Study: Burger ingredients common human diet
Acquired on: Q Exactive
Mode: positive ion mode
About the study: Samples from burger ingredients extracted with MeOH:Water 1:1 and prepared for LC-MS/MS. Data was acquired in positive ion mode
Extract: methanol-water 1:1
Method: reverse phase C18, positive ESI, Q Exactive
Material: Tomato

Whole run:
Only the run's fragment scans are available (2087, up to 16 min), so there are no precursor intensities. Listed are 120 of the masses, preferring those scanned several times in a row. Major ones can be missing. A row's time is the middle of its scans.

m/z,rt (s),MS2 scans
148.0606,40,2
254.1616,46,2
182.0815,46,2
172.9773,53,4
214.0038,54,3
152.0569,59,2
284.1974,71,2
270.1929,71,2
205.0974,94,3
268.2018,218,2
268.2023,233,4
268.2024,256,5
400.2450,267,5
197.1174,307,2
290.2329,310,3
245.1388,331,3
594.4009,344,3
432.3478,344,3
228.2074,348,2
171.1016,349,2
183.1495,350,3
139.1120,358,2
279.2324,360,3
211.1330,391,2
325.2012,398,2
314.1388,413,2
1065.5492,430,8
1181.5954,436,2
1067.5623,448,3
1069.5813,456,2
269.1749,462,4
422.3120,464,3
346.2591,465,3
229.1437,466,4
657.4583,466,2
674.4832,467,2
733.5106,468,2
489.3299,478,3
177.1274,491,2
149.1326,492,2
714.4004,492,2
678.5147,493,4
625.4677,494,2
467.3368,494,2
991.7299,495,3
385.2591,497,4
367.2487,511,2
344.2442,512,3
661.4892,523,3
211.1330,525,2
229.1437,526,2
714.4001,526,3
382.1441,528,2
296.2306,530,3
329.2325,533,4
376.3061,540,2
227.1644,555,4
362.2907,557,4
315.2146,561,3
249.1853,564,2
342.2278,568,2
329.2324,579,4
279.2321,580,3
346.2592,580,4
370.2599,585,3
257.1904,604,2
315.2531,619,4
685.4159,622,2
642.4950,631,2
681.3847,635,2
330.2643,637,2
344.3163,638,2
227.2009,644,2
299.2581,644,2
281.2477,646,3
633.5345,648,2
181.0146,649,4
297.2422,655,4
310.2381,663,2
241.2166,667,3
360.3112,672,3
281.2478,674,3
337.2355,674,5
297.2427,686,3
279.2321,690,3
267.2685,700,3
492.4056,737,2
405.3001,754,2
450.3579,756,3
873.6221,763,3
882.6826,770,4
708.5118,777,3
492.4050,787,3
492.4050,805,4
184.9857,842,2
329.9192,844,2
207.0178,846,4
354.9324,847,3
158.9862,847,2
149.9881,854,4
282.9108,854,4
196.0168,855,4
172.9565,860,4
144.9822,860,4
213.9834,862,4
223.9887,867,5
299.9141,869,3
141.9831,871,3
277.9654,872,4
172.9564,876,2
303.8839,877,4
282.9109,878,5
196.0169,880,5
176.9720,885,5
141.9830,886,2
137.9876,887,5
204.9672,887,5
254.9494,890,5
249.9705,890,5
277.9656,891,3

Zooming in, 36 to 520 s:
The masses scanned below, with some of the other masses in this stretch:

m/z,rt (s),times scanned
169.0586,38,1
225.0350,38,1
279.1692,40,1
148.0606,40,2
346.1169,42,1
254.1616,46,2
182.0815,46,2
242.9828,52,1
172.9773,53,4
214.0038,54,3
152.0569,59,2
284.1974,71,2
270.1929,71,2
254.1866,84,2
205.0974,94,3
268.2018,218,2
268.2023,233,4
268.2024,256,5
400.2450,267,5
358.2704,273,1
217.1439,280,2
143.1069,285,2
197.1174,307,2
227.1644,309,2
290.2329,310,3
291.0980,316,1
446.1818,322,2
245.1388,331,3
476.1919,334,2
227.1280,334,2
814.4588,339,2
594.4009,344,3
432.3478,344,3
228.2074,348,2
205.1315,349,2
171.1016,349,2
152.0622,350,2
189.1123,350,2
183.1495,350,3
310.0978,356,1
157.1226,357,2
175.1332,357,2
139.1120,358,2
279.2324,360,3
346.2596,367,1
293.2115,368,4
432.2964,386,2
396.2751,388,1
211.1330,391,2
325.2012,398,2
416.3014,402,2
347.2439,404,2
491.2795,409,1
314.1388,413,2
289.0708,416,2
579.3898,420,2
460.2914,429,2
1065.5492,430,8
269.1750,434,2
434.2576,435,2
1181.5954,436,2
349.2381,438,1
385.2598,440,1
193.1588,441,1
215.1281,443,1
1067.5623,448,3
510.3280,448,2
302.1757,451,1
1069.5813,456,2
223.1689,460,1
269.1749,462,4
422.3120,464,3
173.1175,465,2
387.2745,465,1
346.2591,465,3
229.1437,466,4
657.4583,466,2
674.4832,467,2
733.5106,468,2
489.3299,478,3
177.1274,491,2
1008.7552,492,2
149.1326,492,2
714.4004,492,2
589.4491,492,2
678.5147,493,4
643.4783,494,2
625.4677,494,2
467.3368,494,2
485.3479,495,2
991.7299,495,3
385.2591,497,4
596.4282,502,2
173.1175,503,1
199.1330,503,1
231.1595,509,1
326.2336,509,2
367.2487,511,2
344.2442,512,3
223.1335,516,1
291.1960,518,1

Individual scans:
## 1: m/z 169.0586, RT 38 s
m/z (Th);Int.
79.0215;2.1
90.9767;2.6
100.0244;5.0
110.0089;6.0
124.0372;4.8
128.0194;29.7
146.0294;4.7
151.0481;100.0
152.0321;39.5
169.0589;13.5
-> Likely Glutamine, NC(=O)CCC(N)C(=O)O (C5H10N2O3, [M+Na]+). Class: Carboxylic acids and derivatives.
Structure candidates for C5H10N2O3 [M+Na]+, most likely first: Glutamine, NC(=O)CCC(N)C(=O)O, p=0.89 | not listed, p=0.11
Fragment ions: 169.0589 precursor | 152.0321 C5H7NNaO3+ (loss of NH3) | 151.0481 C5H8N2NaO2+ (loss of H2O) | 124.0372 C4H7NNaO2+ (loss of CH3NO)

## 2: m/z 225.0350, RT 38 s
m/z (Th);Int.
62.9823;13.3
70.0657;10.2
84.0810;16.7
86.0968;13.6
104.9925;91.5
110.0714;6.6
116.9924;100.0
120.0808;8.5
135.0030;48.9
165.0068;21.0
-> Losses from the precursor: C6H10O5 to 62.9823. No formula scored well. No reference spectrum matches.

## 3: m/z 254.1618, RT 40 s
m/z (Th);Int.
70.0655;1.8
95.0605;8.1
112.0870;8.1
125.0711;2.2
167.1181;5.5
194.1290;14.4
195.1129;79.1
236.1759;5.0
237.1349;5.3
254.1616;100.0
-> Tentatively Verpacamide A, NC(N)=NCCCC1NC(=O)C2CCCN2C1=O or a related isomer (C11H19N5O2, [M+H]+). Class: Carboxylic acids and derivatives.
Fragment ions: 254.1616 precursor | 237.1349 C11H17N4O2+ (loss of NH3) | 195.1129 C10H15N2O2+ (loss of CH5N3) | 194.1290 C10H16N3O+ (loss of CH4N2O) | 167.1181 C9H15N2O+ (loss of C2H5N3O) | 112.0870 C5H10N3+ (loss of C6H10N2O2) | 95.0605 C5H7N2+ (loss of C6H13N3O2)

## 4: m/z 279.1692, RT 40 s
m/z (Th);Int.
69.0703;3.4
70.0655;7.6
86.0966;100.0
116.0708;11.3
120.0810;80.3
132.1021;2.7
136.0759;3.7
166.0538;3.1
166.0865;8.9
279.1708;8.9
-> Likely H-Ile-Phe, CCC(C)C(N)C(=O)NC(Cc1ccccc1)C(=O)O or a close isomer (C15H22N2O3, [M+H]+). Class: Carboxylic acids and derivatives.
Structure candidates for C15H22N2O3 [M+H]+, most likely first: H-Ile-Phe, CCC(C)C(N)C(=O)NC(Cc1ccccc1)C(=O)O, p=0.35 | H-Leu-Phe-OH, CC(C)CC(N)C(=O)NC(Cc1ccccc1)C(=O)O, p=0.22 | not listed, p=0.43
Fragment ions: 279.1708 precursor | 166.0865 C9H12NO2+ (loss of C6H11NO) | 120.0810 C8H10N+ (loss of C7H13NO3) | 116.0708 C5H10NO2+ (loss of C10H13NO) | 86.0966 C5H12N+ (loss of C10H11NO3) | 70.0655 C4H8N+

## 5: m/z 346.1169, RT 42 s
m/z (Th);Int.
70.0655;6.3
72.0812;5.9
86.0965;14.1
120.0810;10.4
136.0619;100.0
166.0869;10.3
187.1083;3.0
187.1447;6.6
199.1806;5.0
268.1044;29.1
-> By mass alone: 166.0869 C9H12NO2+, 136.0619 C5H6N5+, 120.0810 C8H10N+, 86.0965 C5H12N+, 72.0812 C4H10N+, 70.0655 C4H8N+. No formula scored well. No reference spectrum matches.

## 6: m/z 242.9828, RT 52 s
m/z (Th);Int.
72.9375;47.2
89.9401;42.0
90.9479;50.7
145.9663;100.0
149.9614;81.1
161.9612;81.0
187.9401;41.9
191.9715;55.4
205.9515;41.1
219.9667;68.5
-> Reads as inorganic or metal-containing ion.

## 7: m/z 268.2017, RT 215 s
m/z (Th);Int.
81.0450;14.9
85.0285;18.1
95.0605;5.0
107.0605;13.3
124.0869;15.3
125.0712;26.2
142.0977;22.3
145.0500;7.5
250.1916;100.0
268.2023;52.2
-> Tentatively CCCCCCCC(=O)NC(CO)Cc1cnc[nH]1 (C14H25N3O2, [M+H]+).
Structure candidates for C14H25N3O2 [M+H]+, most likely first: CCCCCCCC(=O)NC(CO)Cc1cnc[nH]1, p=0.61 | not listed, p=0.39
Fragment ions: 268.2023 precursor | 250.1916 C14H24N3O+ (loss of H2O) | 142.0977 C6H12N3O+ (loss of C8H14O) | 125.0712 C6H9N2O+ (loss of C8H17NO) | 124.0869 C6H10N3+ (loss of C8H16O2) | 107.0605 C6H7N2+ (loss of C8H19NO2) | 95.0605 C5H7N2+ (loss of C9H19NO2) | 85.0285 C4H5O2+ (loss of C10H21N3) | 81.0450 C4H5N2+ (loss of C10H21NO2)

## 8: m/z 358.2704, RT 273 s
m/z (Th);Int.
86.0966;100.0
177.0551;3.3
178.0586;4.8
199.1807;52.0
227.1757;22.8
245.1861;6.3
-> Ion C18H36N3O4+, likely [M+H]+ of C18H35N3O4; structure open.
Structure candidates for C18H35N3O4 [M+H]+, most likely first: Leu-leu-leu, CC(C)CC(N)C(=O)NC(CC(C)C)C(=O)NC(CC(C)C)C(=O)O, p=0.15 | Ile-Ile-Ile, CCC(C)C(N)C(=O)NC(C(=O)NC(C(=O)O)C(C)CC)C(C)CC, p=0.04 | not listed, p=0.81
Fragment ions: 245.1861 C12H25N2O3+ (loss of C6H11NO) | 227.1757 C12H23N2O2+ (loss of C6H13NO2) | 199.1807 C11H23N2O+ (loss of C7H13NO3) | 86.0966 C5H12N+

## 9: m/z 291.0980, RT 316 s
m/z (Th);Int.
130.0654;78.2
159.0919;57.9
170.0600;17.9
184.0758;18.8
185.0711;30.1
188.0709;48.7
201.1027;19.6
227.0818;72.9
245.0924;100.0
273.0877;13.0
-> Tentatively Malonyltryptophan, O=C(O)CC(=O)NC(Cc1c[nH]c2ccccc12)C(=O)O (C14H14N2O5, [M+H]+). Class: Carboxylic acids and derivatives.
Structure candidates for C14H14N2O5 [M+H]+, most likely first: Malonyltryptophan, O=C(O)CC(=O)NC(Cc1c[nH]c2ccccc12)C(=O)O, p=0.68 | not listed, p=0.32
Fragment ions: 273.0877 C14H13N2O4+ (loss of H2O) | 245.0924 C13H13N2O3+ (loss of CH2O2) | 227.0818 C13H11N2O2+ (loss of CH2O2 + H2O) | 201.1027 C12H13N2O+ (loss of C2H2O4) | 188.0709 C11H10NO2+ (loss of C3H5NO3) | 185.0711 C11H9N2O+ (loss of C3H6O4) | 184.0758 C12H10NO+ (loss of C2H5NO4) | 170.0600 C11H8NO+ (loss of C3H7NO4) | 159.0919 C10H11N2+ (loss of C4H4O5) | 130.0654 C9H8N+ (loss of C5H7NO5)

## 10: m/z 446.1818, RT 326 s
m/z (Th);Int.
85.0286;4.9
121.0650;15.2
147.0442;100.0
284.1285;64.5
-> Tentatively O=C(C=Cc1ccc(OC2OC(CO)C(O)C(O)C2O)cc1)NCCc1ccc(O)cc1 or a related isomer (C23H27NO8, [M+H]+). Class: Organooxygen compounds.
Fragment ions: 284.1285 C17H18NO3+ (loss of C6H10O5) | 147.0442 C9H7O2+ | 121.0650 C8H9O+ | 85.0286 C4H5O2+

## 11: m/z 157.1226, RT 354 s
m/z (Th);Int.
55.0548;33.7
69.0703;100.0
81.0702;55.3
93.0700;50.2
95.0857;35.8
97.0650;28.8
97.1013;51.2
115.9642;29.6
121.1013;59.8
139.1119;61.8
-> Ion formula C9H17O2+; adduct and structure open.
Fragment ions: 139.1119 C9H15O+ (loss of H2O) | 97.1013 C7H13+ (loss of C2H4O2) | 97.0650 C6H9O+ (loss of C3H8O) | 95.0857 C7H11+ (loss of C2H6O2) | 93.0700 C7H9+ | 81.0702 C6H9+ (loss of C3H8O2) | 69.0703 C5H9+ (loss of C4H8O2) | 55.0548 C4H7+ (loss of C5H10O2)

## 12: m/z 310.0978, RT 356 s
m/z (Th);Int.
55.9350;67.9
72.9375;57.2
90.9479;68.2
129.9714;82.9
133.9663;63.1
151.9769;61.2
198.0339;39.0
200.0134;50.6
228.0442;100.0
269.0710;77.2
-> Reads as iron adduct ion (FeC13H22N2O3+).

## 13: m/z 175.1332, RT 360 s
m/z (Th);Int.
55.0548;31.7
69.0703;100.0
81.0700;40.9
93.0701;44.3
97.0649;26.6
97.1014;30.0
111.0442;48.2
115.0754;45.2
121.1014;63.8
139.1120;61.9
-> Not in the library, but it fragments like Allyl hexanoate (C=CCOC(=O)CCCCC) offset by +18.0106 = +H2O. Ion formula C9H19O3+. Probably water added: a hydrated form, or a less dehydrated ion of the same compound; the site is not known. The scaffold is a hypothesis.
Fragment ions: 139.1120 C9H15O+ (loss of 2 H2O) | 115.0754 C6H11O2+ (loss of C3H8O) | 97.1014 C7H13+ (loss of C2H6O3) | 97.0649 C6H9O+ | 93.0701 C7H9+ | 81.0700 C6H9+ | 69.0703 C5H9+ (loss of C4H10O3) | 55.0548 C4H7+ (loss of C5H12O3)

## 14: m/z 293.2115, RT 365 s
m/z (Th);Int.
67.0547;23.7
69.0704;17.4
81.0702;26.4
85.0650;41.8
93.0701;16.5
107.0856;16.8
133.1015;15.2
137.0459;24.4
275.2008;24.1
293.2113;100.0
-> Ion formula C18H29O3+; adduct and structure open. Class: Fatty Acyls.
Fragment ions: 293.2113 precursor | 275.2008 C18H27O2+ (loss of H2O) | 133.1015 C10H13+ (loss of C8H16O3) | 107.0856 C8H11+ (loss of C10H18O3) | 93.0701 C7H9+ | 85.0650 C5H9O+ | 81.0702 C6H9+ | 69.0704 C5H9+ | 67.0547 C5H7+

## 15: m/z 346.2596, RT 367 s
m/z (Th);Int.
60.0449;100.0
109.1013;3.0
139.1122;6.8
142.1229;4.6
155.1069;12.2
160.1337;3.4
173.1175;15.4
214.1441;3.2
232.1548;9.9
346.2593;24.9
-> Candidate ion formulas, none certain: C18H36NO5+ 0.76. Under C18H36NO5+: fragments: 232.1548 C11H22NO4+, 173.1175 C9H17O3+, 155.1069 C9H15O2+, 142.1229 C8H16NO+, 139.1122 C9H15O+, 60.0449 C2H6NO+. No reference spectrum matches.

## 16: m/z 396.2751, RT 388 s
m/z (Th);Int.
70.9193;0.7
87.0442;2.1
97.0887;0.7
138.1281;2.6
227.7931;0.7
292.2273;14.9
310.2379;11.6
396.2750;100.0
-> Tentative composition C22H38NO5+.
Fragment ions: 396.2750 precursor | 310.2379 C18H32NO3+ (loss of C4H6O2) | 292.2273 C18H30NO2+ (loss of C4H8O3) | 138.1281 C9H16N+ | 87.0442 C4H7O2+

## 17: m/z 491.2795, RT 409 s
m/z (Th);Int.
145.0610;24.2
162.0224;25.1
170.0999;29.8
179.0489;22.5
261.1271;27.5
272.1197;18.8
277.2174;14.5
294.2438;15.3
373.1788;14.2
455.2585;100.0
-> Losses from the precursor: 2 H2O to 455.2585. By mass alone: 145.0610 C5H9N2O3+. No formula scored well. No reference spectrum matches.

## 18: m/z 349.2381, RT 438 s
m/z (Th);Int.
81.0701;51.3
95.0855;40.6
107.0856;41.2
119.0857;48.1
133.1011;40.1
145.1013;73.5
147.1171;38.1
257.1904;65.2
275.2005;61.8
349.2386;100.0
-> Tentative composition C21H33O4+. Another ion of the same compound would help confirm this.
Fragment ions: 349.2386 precursor | 275.2005 C18H27O2+ (loss of C3H6O2) | 257.1904 C18H25O+ (loss of C3H8O3) | 147.1171 C11H15+ | 145.1013 C11H13+ | 133.1011 C10H13+ | 119.0857 C9H11+ | 107.0856 C8H11+ | 95.0855 C7H11+ | 81.0701 C6H9+

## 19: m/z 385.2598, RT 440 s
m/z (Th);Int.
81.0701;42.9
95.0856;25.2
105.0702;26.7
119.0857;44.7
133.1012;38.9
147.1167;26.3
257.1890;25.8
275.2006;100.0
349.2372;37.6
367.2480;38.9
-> Ion formula C21H37O6+; adduct and structure open.
Fragment ions: 367.2480 C21H35O5+ (loss of H2O) | 349.2372 C21H33O4+ (loss of 2 H2O) | 275.2006 C18H27O2+ | 147.1167 C11H15+ | 133.1012 C10H13+ | 119.0857 C9H11+ | 105.0702 C8H9+ | 95.0856 C7H11+ | 81.0701 C6H9+

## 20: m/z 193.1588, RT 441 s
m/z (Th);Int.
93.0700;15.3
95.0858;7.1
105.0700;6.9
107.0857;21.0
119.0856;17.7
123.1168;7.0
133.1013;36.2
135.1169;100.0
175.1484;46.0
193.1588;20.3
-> Ion C13H21O+, likely [M+H]+ of C13H20O; structure open.
Structure candidates for C13H20O [M+H]+, most likely first: Ionone, CC(=O)C=CC1C(C)=CCCC1(C)C, p=0.10 | 1-(3-methyl-6-prop-1-en-2-ylcyclohex-2-en-1-yl)propan-2-one, C=C(C)C1CCC(C)=CC1CC(C)=O, p=0.05 | pseudoionone, CC(=O)C=CC=C(C)CCC=C(C)C, p=0.04 | not listed, p=0.81
Fragment ions: 193.1588 precursor | 175.1484 C13H19+ (loss of H2O) | 135.1169 C10H15+ (loss of C3H6O) | 133.1013 C10H13+ (loss of C3H8O) | 123.1168 C9H15+ (loss of C4H6O) | 119.0856 C9H11+ (loss of C4H10O) | 107.0857 C8H11+ (loss of C5H10O) | 105.0700 C8H9+ (loss of C5H12O) | 95.0858 C7H11+ (loss of C6H10O) | 93.0700 C7H9+ (loss of C6H12O)

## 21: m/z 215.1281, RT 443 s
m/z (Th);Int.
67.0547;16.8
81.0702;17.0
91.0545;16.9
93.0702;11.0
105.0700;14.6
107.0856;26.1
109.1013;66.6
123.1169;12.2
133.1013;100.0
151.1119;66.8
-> Ion C11H19O4+, likely [M+H]+ of C11H18O4; structure open.
Fragment ions: 151.1119 C10H15O+ (loss of CH2O2 + H2O) | 133.1013 C10H13+ | 123.1169 C9H15+ (loss of C2H4O4) | 109.1013 C8H13+ (loss of C3H6O4) | 107.0856 C8H11+ (loss of C3H8O4) | 105.0700 C8H9+ | 93.0702 C7H9+ (loss of C4H10O4) | 91.0545 C7H7+ | 81.0702 C6H9+ (loss of C5H10O4) | 67.0547 C5H7+ (loss of C6H12O4)

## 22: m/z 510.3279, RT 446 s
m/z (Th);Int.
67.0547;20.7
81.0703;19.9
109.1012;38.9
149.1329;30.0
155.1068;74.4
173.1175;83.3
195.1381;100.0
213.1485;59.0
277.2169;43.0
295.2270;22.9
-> Ion C24H48NO10+, likely [M+NH4]+ of C24H44O10; structure open.
Fragment ions: 277.2169 C18H29O2+ | 213.1485 C12H21O3+ | 195.1381 C12H19O2+ | 173.1175 C9H17O3+ | 155.1068 C9H15O2+ | 149.1329 C11H17+ | 109.1012 C8H13+ | 81.0703 C6H9+ | 67.0547 C5H7+

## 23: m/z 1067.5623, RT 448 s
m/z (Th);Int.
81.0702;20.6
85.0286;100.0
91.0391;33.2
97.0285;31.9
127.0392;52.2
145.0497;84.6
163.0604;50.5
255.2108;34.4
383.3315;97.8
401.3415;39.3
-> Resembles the [M+H]+ spectrum of Mogroside IV-A (CC(CCC(OC1OC(COC2OC(CO)C(O)C(O)C2O)C(O)C(O)C1O)C(C)(C)O)C1CCC2(C)C3CC=C4C(CCC(OC5OC(COC6OC(CO)C(O)C(O)C6O)C(O)C(O)C5O)C4(C)C)C3(C)C(O)CC12C, m/z 1125.6051); the precursor differs by -C3H6O. Formula C51H86O23, [M+H]+. The scaffold is a hypothesis.
Fragment ions: 401.3415 C27H45O2+ | 383.3315 C27H43O+ | 163.0604 C6H11O5+ | 145.0497 C6H9O4+ | 127.0392 C6H7O3+ | 97.0285 C5H5O2+ | 85.0286 C4H5O2+ | 81.0702 C6H9+

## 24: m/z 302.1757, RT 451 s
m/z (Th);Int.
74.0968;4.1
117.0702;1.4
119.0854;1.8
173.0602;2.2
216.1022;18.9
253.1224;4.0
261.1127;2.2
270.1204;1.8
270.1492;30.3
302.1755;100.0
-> Level 3: C18H23NO3 | [M+H]+ | Spirotetramat BYI08330-enol or isomer | Cc1ccc(C)c(C2=C(O)C3(CCC(OC)CC3)NC2=O)c1.
Fragment ions: 302.1755 precursor | 270.1492 C17H20NO2+ (loss of CH4O) | 253.1224 C17H17O2+ | 216.1022 C13H14NO2+ (loss of C5H10O) | 173.0602 C11H9O2+ (loss of C7H15NO) | 119.0854 C9H11+ (loss of C9H13NO3) | 117.0702 C9H9+ (loss of C9H15NO3)

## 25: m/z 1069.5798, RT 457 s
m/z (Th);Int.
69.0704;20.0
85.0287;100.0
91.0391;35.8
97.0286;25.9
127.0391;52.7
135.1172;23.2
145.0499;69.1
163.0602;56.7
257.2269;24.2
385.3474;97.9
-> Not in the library, but it fragments like Mogroside IV (CC(CCC(OC1OC(CO)C(O)C(O)C1OC1OC(CO)C(O)C(O)C1O)C(C)(C)O)C1CCC2(C)C3CC=C4C(CCC(OC5OC(COC6OC(CO)C(O)C(O)C6O)C(O)C(O)C5O)C4(C)C)C3(C)C(O)CC12C) offset by -56.0262 = -C3H4O. Likely C51H88O23, observed as [M+H]+. The scaffold is a hypothesis.
Fragment ions: 385.3474 C27H45O+ | 163.0602 C6H11O5+ | 145.0499 C6H9O4+ | 135.1172 C10H15+ | 127.0391 C6H7O3+ | 97.0286 C5H5O2+ | 85.0287 C4H5O2+ | 69.0704 C5H9+

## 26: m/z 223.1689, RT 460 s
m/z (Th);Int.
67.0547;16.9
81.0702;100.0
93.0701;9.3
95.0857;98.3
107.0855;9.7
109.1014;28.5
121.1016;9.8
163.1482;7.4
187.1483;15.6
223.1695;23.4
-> Ion formula C14H23O2+; adduct and structure open.
Fragment ions: 223.1695 precursor | 187.1483 C14H19+ (loss of 2 H2O) | 163.1482 C12H19+ (loss of C2H4O2) | 109.1014 C8H13+ (loss of C6H10O2) | 107.0855 C8H11+ (loss of C6H12O2) | 95.0857 C7H11+ (loss of C7H12O2) | 93.0701 C7H9+ (loss of C7H14O2) | 81.0702 C6H9+ (loss of C8H14O2) | 67.0547 C5H7+ (loss of C9H16O2)

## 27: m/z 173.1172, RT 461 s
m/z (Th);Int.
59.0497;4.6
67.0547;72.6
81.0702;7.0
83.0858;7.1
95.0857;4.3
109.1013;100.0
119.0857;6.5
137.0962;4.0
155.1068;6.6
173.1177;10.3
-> Ion formula C9H17O3+; adduct and structure open.
Fragment ions: 173.1177 precursor | 155.1068 C9H15O2+ (loss of H2O) | 119.0857 C9H11+ (loss of 3 H2O) | 109.1013 C8H13+ (loss of CH2O2 + H2O) | 95.0857 C7H11+ (loss of C2H6O3) | 83.0858 C6H11+ (loss of C3H6O3) | 81.0702 C6H9+ (loss of C3H8O3) | 67.0547 C5H7+ (loss of C4H10O3) | 59.0497 C3H7O+ (loss of C6H10O2)

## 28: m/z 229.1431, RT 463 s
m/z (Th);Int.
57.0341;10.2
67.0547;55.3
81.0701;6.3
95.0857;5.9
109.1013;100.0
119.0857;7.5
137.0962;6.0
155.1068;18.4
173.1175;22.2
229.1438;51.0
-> Ion C12H21O4+, likely [M+H]+ of C12H20O4; structure open.
Fragment ions: 229.1438 precursor | 173.1175 C9H17O3+ (loss of C3H4O) | 155.1068 C9H15O2+ (loss of C3H6O2) | 137.0962 C9H13O+ (loss of C3H8O3) | 119.0857 C9H11+ | 109.1013 C8H13+ (loss of C4H8O4) | 95.0857 C7H11+ (loss of C5H10O4) | 81.0701 C6H9+ (loss of C6H12O4) | 67.0547 C5H7+ (loss of C7H14O4) | 57.0341 C3H5O+ (loss of C9H16O3)

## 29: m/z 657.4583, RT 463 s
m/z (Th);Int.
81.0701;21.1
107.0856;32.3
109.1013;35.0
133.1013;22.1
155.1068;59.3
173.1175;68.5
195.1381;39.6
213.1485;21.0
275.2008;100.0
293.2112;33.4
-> Ion formula C36H65O10+; adduct and structure open.
Fragment ions: 293.2112 C18H29O3+ | 275.2008 C18H27O2+ | 213.1485 C12H21O3+ | 195.1381 C12H19O2+ | 173.1175 C9H17O3+ | 155.1068 C9H15O2+ | 133.1013 C10H13+ | 109.1013 C8H13+ | 107.0856 C8H11+ | 81.0701 C6H9+

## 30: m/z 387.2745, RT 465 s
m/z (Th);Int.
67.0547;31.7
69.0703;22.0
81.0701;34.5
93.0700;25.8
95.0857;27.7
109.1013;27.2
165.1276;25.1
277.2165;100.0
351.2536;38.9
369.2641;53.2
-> Ion C21H39O6+, likely [M+H]+ of C21H38O6; structure open.
Fragment ions: 369.2641 C21H37O5+ (loss of H2O) | 351.2536 C21H35O4+ (loss of 2 H2O) | 277.2165 C18H29O2+ | 165.1276 C11H17O+ | 109.1013 C8H13+ | 95.0857 C7H11+ | 93.0700 C7H9+ | 81.0701 C6H9+ | 69.0703 C5H9+ | 67.0547 C5H7+

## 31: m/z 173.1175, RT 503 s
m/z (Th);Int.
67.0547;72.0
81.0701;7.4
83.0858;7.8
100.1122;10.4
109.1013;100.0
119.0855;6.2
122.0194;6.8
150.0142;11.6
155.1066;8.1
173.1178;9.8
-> Ion C9H17O3+, likely [M+H]+ of C9H16O3; structure open.
Fragment ions: 173.1178 precursor | 155.1066 C9H15O2+ (loss of H2O) | 119.0855 C9H11+ (loss of 3 H2O) | 109.1013 C8H13+ (loss of CH2O2 + H2O) | 83.0858 C6H11+ (loss of C3H6O3) | 81.0701 C6H9+ (loss of C3H8O3) | 67.0547 C5H7+ (loss of C4H10O3)

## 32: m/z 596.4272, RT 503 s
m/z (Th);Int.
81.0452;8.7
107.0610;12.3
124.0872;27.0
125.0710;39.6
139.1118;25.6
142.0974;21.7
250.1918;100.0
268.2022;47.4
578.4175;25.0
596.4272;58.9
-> Best formula C32H57N3O7 as [M+H]+; not identified further.
Fragment ions: 596.4272 precursor | 578.4175 C32H56N3O6+ (loss of H2O) | 268.2022 C14H26N3O2+ | 250.1918 C14H24N3O+ | 142.0974 C6H12N3O+ | 139.1118 C9H15O+ | 125.0710 C6H9N2O+ | 124.0872 C6H10N3+ | 107.0610 C6H7N2+ | 81.0452 C4H5N2+

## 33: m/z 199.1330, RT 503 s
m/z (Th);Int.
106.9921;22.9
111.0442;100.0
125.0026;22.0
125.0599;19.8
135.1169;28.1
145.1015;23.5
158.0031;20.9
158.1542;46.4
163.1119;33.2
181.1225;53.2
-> Ion C11H19O3+, likely [M+H]+ of C11H18O3; structure open.
Fragment ions: 181.1225 C11H17O2+ (loss of H2O) | 163.1119 C11H15O+ (loss of 2 H2O) | 145.1015 C11H13+ (loss of 3 H2O) | 135.1169 C10H15+ (loss of CH2O2 + H2O) | 125.0599 C7H9O2+ (loss of C4H10O) | 111.0442 C6H7O2+ (loss of C5H12O)

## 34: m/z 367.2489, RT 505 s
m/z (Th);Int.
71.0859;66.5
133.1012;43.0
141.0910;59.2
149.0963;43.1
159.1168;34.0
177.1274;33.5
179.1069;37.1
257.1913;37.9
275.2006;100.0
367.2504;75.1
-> Ion formula C21H35O5+; adduct and structure open.
Fragment ions: 367.2504 precursor | 275.2006 C18H27O2+ (loss of C3H8O3) | 257.1913 C18H25O+ | 179.1069 C11H15O2+ (loss of C10H20O3) | 177.1274 C12H17O+ (loss of C9H18O4) | 159.1168 C12H15+ | 149.0963 C10H13O+ | 141.0910 C8H13O2+ | 133.1012 C10H13+ | 71.0859 C5H11+

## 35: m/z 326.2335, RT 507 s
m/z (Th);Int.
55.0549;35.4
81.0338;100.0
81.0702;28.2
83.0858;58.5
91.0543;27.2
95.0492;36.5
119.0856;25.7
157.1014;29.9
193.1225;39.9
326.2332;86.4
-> Tentative composition C18H32NO4+.
Fragment ions: 326.2332 precursor | 193.1225 C12H17O2+ (loss of C6H15NO2) | 157.1014 C12H13+ | 119.0856 C9H11+ | 95.0492 C6H7O+ | 91.0543 C7H7+ | 83.0858 C6H11+ | 81.0702 C6H9+ | 81.0338 C5H5O+ | 55.0549 C4H7+

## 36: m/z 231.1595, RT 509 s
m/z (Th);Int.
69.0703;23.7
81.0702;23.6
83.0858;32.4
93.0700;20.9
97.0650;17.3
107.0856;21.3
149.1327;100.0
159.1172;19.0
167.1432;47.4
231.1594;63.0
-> Ion C12H23O4+, likely [M+H]+ of C12H22O4; structure open. Class: Fatty Acyls.
Structure candidates for C12H22O4 [M+H]+, most likely first: Dodecanedioic acid, O=C(O)CCCCCCCCCCC(=O)O, p=0.39 | not listed, p=0.61
Fragment ions: 231.1594 precursor | 167.1432 C11H19O+ (loss of CH2O2 + H2O) | 159.1172 C12H15+ | 149.1327 C11H17+ | 107.0856 C8H11+ | 97.0650 C6H9O+ (loss of C6H14O3) | 93.0700 C7H9+ | 83.0858 C6H11+ (loss of C6H12O4) | 81.0702 C6H9+ (loss of C6H14O4) | 69.0703 C5H9+ (loss of C7H14O4)

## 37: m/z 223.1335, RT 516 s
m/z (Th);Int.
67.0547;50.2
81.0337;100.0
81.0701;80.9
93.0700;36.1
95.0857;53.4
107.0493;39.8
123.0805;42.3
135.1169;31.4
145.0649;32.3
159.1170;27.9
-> Ion formula C13H19O3+; adduct and structure open.
Fragment ions: 159.1170 C12H15+ (loss of CH2O2 + H2O) | 145.0649 C10H9O+ | 135.1169 C10H15+ (loss of C3H4O3) | 123.0805 C8H11O+ (loss of C5H8O2) | 107.0493 C7H7O+ (loss of C6H12O2) | 95.0857 C7H11+ (loss of C6H8O3) | 93.0700 C7H9+ (loss of C6H10O3) | 81.0701 C6H9+ (loss of C7H10O3) | 81.0337 C5H5O+ (loss of C8H14O2) | 67.0547 C5H7+ (loss of C8H12O3)

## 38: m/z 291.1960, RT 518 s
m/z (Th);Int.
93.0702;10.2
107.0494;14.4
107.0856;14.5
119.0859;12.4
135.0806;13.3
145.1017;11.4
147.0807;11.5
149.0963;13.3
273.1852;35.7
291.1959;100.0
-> Ion formula C18H27O3+; adduct and structure open.
Fragment ions: 291.1959 precursor | 273.1852 C18H25O2+ (loss of H2O) | 149.0963 C10H13O+ (loss of C8H14O2) | 147.0807 C10H11O+ (loss of C8H16O2) | 145.1017 C11H13+ (loss of C7H14O3) | 135.0806 C9H11O+ (loss of C9H16O2) | 119.0859 C9H11+ (loss of C9H16O3) | 107.0856 C8H11+ (loss of C10H16O3) | 107.0494 C7H7O+ (loss of C11H20O2) | 93.0702 C7H9+ (loss of C11H18O3)

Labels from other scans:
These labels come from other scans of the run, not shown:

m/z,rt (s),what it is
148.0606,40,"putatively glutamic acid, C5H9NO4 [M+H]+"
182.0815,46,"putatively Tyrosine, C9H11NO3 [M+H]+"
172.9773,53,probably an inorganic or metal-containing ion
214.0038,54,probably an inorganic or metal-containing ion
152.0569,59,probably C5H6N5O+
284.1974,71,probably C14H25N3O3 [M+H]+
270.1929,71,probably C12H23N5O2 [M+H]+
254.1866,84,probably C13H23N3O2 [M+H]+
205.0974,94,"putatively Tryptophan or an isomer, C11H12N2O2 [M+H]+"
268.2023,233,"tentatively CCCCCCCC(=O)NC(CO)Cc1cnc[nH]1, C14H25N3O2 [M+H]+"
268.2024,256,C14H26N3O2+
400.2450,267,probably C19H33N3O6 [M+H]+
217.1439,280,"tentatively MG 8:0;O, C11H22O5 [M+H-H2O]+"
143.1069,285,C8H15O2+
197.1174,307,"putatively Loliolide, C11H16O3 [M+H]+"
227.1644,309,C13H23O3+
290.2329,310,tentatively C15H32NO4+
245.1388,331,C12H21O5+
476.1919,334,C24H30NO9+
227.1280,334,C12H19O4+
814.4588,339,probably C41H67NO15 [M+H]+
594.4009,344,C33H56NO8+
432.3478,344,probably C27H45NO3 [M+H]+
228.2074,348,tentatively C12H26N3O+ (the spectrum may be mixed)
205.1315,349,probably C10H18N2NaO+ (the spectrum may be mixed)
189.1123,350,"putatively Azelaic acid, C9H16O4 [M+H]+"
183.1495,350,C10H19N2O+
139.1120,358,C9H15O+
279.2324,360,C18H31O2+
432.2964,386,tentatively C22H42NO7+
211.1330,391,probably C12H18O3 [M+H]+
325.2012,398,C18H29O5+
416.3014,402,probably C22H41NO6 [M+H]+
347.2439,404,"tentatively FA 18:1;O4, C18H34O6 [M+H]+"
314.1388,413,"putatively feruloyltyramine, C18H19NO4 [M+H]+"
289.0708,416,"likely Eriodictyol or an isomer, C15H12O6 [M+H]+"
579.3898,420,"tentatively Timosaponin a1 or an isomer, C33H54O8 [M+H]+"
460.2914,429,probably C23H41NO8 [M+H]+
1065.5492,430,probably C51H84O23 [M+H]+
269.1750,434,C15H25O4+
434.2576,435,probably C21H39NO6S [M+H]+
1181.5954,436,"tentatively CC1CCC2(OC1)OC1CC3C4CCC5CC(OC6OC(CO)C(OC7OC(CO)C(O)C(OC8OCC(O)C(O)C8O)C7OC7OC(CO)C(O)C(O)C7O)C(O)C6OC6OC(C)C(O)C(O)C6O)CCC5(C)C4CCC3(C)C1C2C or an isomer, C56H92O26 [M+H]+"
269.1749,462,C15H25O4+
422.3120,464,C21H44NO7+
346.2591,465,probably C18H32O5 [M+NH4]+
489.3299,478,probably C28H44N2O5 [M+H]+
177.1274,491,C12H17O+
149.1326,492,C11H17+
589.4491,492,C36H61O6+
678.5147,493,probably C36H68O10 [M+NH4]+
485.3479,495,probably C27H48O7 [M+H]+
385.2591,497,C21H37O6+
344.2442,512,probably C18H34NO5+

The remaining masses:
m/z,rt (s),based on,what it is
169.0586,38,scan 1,"likely Glutamine, C5H10N2O3 [M+Na]+"
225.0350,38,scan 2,unknown
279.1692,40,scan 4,"likely H-Ile-Phe or an isomer, C15H22N2O3 [M+H]+"
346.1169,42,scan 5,unknown
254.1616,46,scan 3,"tentatively Verpacamide A or an isomer, C11H19N5O2 [M+H]+"
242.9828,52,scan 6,probably an inorganic or metal-containing ion
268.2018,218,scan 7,"tentatively CCCCCCCC(=O)NC(CO)Cc1cnc[nH]1, C14H25N3O2 [M+H]+"
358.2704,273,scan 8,probably C18H35N3O4 [M+H]+
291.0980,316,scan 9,"tentatively Malonyltryptophan, C14H14N2O5 [M+H]+"
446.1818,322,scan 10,"tentatively O=C(C=Cc1ccc(OC2OC(CO)C(O)C(O)C2O)cc1)NCCc1ccc(O)cc1 or an isomer, C23H27NO8 [M+H]+"
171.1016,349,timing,probably [M+H-H2O]+ of the molecule that gives 189.1123 (putatively Azelaic acid)
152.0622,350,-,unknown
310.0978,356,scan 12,probably an iron adduct ion
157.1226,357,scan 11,C9H17O2+
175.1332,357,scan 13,C9H19O3+
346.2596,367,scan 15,unknown
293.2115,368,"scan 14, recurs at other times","C18H29O3+ (perhaps background, or a peak's tail)"
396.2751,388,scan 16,tentatively C22H38NO5+
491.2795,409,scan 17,unknown
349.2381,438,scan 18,tentatively C21H33O4+
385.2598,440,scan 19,C21H37O6+
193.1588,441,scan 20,probably C13H20O [M+H]+
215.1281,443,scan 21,probably C11H18O4 [M+H]+
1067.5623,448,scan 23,probably C51H86O23 [M+H]+
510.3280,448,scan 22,probably C24H44O10 [M+NH4]+
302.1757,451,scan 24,"tentatively Spirotetramat BYI08330-enol or an isomer, C18H23NO3 [M+H]+"
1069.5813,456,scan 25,probably C51H88O23 [M+H]+
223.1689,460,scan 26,C14H23O2+
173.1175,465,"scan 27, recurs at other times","C9H17O3+ (perhaps background, or a peak's tail)"
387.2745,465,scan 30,probably C21H38O6 [M+H]+
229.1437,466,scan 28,probably C12H20O4 [M+H]+
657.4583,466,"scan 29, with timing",probably [2M+H]+ of the molecule that gives 346.2591 (C18H32O5)
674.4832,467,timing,probably [2M+NH4]+ of the molecule that gives 346.2591 (C18H32O5)
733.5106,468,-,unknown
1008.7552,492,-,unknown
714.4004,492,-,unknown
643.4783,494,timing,probably [M+H-H2O]+ of the molecule that gives 678.5147 (C36H68O10)
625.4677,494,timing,probably [M+H-2H2O]+ of the molecule that gives 678.5147 (C36H68O10)
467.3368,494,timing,probably [M+H-H2O]+ of the molecule that gives 485.3479 (C27H48O7)
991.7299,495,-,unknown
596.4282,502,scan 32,probably C32H57N3O7 [M+H]+
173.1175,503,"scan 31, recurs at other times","probably C9H16O3 [M+H]+ (perhaps background, or a peak's tail)"
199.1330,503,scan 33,probably C11H18O3 [M+H]+
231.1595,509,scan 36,probably C12H22O4 [M+H]+
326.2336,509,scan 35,tentatively C18H32NO4+
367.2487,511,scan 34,C21H35O5+
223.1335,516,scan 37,C13H19O3+
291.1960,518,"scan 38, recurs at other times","C18H27O3+ (perhaps background, or a peak's tail)"

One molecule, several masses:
- At 350 s, 2 masses probably come from one molecule, putatively Azelaic acid (C9H16O4): 189.1123 [M+H]+ and 171.1016 [M+H-H2O]+.
- At 465 s, 3 masses probably come from one molecule, C18H32O5: 346.2591 [M+NH4]+, 657.4583 [2M+H]+ and 674.4832 [2M+NH4]+.
- At 493 s, 3 masses probably come from one molecule, C36H68O10: 678.5147 [M+NH4]+, 643.4783 [M+H-H2O]+ and 625.4677 [M+H-2H2O]+.
- At 495 s, 2 masses probably come from one molecule, C27H48O7: 485.3479 [M+H]+ and 467.3368 [M+H-H2O]+.